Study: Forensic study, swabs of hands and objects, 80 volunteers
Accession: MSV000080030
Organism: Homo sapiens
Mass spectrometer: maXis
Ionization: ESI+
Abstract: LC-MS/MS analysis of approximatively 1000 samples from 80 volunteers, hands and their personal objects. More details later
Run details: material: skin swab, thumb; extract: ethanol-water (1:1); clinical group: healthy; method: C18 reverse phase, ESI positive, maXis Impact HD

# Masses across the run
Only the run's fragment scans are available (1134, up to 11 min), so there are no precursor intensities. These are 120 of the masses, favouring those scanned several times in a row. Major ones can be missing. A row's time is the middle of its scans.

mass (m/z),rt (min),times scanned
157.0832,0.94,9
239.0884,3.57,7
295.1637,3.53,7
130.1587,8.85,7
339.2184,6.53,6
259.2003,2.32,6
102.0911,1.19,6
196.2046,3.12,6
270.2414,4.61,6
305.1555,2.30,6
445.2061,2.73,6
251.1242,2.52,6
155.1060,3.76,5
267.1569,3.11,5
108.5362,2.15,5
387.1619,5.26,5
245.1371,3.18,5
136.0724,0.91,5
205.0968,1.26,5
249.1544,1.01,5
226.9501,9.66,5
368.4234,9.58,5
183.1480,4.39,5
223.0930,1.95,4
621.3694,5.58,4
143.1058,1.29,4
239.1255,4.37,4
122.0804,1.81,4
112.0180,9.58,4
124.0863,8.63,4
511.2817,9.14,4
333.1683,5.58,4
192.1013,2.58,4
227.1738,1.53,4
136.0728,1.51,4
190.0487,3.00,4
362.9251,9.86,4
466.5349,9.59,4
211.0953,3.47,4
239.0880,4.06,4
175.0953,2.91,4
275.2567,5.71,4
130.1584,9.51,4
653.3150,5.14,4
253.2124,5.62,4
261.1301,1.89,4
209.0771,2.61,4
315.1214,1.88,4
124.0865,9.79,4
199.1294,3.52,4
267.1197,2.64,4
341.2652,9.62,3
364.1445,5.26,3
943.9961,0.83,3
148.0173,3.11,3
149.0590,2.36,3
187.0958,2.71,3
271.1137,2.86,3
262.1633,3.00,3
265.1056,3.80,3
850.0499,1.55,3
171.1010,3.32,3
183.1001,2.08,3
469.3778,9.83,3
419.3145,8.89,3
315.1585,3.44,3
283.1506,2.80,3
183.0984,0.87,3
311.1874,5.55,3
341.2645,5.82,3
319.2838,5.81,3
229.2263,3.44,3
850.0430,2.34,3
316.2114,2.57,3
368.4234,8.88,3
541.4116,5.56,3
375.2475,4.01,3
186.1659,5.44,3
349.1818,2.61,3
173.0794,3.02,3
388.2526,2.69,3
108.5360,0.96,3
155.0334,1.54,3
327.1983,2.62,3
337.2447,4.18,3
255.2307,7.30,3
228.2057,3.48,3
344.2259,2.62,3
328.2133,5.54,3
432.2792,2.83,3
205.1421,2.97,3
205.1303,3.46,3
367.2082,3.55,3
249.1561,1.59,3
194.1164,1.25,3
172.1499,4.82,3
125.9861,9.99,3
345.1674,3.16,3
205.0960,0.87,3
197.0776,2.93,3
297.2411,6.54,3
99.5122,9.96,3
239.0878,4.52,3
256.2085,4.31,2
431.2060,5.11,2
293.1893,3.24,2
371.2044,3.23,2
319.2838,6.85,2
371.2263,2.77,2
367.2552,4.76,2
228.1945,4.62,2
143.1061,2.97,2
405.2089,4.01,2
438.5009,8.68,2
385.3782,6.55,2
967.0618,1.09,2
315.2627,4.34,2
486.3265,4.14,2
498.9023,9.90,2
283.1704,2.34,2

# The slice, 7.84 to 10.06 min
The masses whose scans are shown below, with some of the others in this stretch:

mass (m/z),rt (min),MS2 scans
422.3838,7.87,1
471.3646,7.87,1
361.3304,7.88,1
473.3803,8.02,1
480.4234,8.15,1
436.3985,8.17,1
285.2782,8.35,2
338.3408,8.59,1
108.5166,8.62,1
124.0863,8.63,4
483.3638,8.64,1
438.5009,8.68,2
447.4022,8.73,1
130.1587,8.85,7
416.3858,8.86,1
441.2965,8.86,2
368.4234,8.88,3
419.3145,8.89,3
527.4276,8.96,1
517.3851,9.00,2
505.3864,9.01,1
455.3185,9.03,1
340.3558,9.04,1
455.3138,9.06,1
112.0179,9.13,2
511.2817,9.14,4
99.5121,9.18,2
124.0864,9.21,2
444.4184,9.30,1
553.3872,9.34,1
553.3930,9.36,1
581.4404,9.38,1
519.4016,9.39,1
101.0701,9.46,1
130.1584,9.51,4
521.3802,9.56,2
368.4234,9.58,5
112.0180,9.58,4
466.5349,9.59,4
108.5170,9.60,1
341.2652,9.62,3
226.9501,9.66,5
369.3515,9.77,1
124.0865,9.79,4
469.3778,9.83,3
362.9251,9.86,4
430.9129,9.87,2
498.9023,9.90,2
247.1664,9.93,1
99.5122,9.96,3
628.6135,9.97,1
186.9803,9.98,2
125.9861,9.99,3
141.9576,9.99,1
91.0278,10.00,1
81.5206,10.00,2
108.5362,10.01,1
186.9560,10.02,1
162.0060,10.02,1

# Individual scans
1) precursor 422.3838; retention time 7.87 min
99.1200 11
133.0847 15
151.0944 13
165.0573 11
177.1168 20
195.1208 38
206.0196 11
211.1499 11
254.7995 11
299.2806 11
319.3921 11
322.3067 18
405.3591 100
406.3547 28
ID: Ion C23H52NO5+, likely [M+NH4]+ of C23H48O5; structure open.

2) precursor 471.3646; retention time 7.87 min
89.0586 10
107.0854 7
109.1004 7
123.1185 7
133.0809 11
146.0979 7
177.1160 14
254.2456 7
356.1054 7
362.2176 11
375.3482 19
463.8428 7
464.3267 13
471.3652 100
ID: Best ion formula, uncertain: C25H52NaO6+. Another ion of the same compound would help confirm this.

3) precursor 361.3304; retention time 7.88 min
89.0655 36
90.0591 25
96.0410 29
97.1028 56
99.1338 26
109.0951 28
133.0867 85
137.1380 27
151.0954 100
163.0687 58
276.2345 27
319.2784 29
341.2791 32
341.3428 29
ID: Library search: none. Formula: undetermined.

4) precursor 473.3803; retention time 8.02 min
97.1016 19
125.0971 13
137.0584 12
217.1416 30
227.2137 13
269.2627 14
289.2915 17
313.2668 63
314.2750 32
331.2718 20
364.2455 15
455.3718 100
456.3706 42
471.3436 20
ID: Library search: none. Formula: undetermined. Neutral losses: H2O to 455.3718. By mass alone: 97.1016 C7H13+.

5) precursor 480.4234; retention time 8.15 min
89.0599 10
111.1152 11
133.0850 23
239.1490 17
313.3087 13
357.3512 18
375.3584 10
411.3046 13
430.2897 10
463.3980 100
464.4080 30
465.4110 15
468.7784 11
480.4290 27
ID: Best ion formula, uncertain: C26H58NO6+. Another ion of the same compound would help confirm this.
Annotated peaks:
- 239.1490: C10H23O6+
- 463.3980: C26H55O6+
- 480.4290: precursor

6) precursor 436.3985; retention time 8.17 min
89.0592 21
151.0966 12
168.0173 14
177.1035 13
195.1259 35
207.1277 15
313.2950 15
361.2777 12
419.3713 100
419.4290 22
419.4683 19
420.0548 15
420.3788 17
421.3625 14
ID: Ion C24H54NO5+, likely [M+NH4]+ of C24H50O5; structure open.

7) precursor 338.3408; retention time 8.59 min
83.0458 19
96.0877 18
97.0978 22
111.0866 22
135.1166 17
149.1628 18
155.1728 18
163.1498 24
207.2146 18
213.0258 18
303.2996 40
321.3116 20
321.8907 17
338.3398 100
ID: The ion is C22H44NO+. This scan alone may not settle the call. Much of the strong signal is not assigned to this ion.

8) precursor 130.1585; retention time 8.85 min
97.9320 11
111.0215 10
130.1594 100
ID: Best ion formula, uncertain: C8H20N+. This scan alone may not settle the call.

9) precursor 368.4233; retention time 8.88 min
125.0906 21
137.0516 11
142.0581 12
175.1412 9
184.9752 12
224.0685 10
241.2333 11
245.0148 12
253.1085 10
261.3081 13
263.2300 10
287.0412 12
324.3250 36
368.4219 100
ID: Best ion formula, uncertain: C25H54N+. Much of the strong signal is not assigned to this ion.

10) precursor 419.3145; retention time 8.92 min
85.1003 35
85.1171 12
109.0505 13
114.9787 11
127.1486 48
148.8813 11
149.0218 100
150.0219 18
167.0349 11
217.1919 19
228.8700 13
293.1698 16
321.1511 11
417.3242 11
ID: The ion is C26H43O4+. Class: Benzene and substituted derivatives.
Annotated peaks:
- 85.1003: C6H13+
- 127.1486: C9H19+
- 149.0218: C8H5O3+
Structure candidates for C26H42O4 [M+H]+, most likely first:
- Diisononyl phthalate, CC(C)CCCCCCOC(=O)c1ccccc1C(=O)OCCCCCCC(C)C 10%
- bis(4,5-dimethylheptyl) benzene-1,2-dicarboxylate, CCC(C)C(C)CCCOC(=O)c1ccccc1C(=O)OCCCC(C)C(C)CC 4%
- other 86%

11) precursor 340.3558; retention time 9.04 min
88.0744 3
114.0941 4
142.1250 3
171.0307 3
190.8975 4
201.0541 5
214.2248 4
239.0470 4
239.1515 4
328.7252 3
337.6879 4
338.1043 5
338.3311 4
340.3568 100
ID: Best ion formula, uncertain: C22H46NO+. This scan alone may not settle the call.

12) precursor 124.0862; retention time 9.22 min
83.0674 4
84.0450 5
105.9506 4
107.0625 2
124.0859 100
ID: Best ion formula, uncertain: C6H10N3+. This scan alone may not settle the call.

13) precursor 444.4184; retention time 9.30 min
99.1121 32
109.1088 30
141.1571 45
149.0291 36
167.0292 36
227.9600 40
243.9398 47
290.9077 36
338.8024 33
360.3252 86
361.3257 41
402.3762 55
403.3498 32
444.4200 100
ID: Best ion formula, uncertain: C30H54NO+. Much of the strong signal is not assigned to this ion.

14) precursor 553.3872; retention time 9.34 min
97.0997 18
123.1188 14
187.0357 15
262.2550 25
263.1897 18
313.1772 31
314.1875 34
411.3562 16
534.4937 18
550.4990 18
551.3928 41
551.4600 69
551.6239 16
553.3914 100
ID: Best ion formula, uncertain: C30H58NaO5S+. Another ion of the same compound would help confirm this. Much of the strong signal is not assigned to this ion.

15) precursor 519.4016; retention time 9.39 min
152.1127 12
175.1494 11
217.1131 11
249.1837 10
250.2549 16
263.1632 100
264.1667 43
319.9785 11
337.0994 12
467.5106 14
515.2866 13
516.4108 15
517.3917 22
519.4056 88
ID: Best ion formula, uncertain: C32H55O5+.

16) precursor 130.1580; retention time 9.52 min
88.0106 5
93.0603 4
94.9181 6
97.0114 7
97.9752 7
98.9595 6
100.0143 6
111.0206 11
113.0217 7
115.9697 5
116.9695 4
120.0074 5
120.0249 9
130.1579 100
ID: Best ion formula, uncertain: C8H20N+. This scan alone may not settle the call.

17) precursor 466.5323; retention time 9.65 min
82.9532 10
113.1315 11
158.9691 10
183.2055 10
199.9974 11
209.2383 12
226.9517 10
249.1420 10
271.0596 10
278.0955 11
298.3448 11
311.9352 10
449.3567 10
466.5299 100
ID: Best ion formula, uncertain: C32H68N+.

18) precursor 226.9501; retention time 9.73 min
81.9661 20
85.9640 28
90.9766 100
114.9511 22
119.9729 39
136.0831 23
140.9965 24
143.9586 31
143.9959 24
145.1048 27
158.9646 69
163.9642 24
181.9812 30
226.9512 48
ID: Likely salt cluster ion. This scan alone may not settle the call.

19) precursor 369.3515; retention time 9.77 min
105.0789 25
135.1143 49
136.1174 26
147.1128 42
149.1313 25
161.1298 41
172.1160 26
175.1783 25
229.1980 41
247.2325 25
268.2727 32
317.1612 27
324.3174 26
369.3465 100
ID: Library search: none. Formula: undetermined.

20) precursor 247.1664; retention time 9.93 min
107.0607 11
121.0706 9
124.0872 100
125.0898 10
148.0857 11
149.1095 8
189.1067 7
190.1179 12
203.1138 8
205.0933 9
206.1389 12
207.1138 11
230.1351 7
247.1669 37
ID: Best ion formula, uncertain: C12H19N6+. This scan alone may not settle the call.
Annotated peaks:
- 107.0607: C6H7N2+
- 124.0872: C6H10N3+
- 148.0857: C8H10N3+
- 206.1389: C10H16N5+
- 247.1669: precursor

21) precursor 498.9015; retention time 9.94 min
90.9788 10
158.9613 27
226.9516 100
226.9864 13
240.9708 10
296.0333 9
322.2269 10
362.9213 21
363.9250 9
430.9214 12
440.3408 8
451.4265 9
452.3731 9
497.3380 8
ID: Likely salt cluster ion. This scan alone may not settle the call.

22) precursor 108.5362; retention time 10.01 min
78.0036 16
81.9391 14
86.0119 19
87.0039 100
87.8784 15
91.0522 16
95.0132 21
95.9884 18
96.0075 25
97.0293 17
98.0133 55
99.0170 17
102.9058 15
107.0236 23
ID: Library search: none. Formula: undetermined.

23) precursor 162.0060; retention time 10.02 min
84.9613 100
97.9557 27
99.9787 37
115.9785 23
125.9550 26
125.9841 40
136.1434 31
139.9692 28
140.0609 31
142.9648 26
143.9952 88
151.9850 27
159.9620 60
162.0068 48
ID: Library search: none. Formula: undetermined. Neutral losses: H2O to 143.9952, 2 H2O to 125.9841.

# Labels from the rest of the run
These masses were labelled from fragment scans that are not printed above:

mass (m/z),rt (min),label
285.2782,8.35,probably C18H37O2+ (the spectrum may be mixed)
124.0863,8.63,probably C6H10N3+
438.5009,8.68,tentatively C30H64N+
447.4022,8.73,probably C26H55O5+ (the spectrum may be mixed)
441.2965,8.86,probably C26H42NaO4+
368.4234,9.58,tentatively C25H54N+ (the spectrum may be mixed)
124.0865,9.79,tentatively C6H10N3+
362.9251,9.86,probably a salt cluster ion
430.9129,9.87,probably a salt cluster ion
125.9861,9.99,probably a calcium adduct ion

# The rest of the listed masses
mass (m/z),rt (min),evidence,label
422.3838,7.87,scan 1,probably C23H48O5 [M+NH4]+
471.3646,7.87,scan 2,tentatively C25H52NaO6+
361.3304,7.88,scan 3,unknown
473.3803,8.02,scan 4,unknown
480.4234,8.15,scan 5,tentatively C26H58NO6+
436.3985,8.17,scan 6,probably C24H50O5 [M+NH4]+
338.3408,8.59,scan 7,probably C22H44NO+ (the spectrum may be mixed)
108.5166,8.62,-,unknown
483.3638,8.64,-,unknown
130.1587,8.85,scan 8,tentatively C8H20N+
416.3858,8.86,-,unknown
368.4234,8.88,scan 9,tentatively C25H54N+ (the spectrum may be mixed)
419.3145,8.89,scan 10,C26H43O4+
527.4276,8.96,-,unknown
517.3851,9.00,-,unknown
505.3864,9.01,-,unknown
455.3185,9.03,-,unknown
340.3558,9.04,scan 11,tentatively C22H46NO+
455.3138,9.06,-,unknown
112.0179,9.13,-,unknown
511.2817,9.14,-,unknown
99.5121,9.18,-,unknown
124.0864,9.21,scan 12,tentatively C6H10N3+
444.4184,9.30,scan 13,tentatively C30H54NO+ (the spectrum may be mixed)
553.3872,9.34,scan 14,tentatively C30H58NaO5S+ (the spectrum may be mixed)
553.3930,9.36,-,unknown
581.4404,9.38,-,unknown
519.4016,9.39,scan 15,tentatively C32H55O5+
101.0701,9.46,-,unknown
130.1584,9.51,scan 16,tentatively C8H20N+
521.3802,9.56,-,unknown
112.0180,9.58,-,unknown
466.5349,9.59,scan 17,tentatively C32H68N+
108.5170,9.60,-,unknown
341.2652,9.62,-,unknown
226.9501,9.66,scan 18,probably a salt cluster ion
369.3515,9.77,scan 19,unknown
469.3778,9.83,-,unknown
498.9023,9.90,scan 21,probably a salt cluster ion
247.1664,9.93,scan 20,tentatively C12H19N6+
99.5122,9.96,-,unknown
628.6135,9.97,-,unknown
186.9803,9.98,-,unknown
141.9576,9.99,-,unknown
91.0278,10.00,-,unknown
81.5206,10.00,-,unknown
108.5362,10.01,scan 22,unknown
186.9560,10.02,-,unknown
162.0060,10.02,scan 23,unknown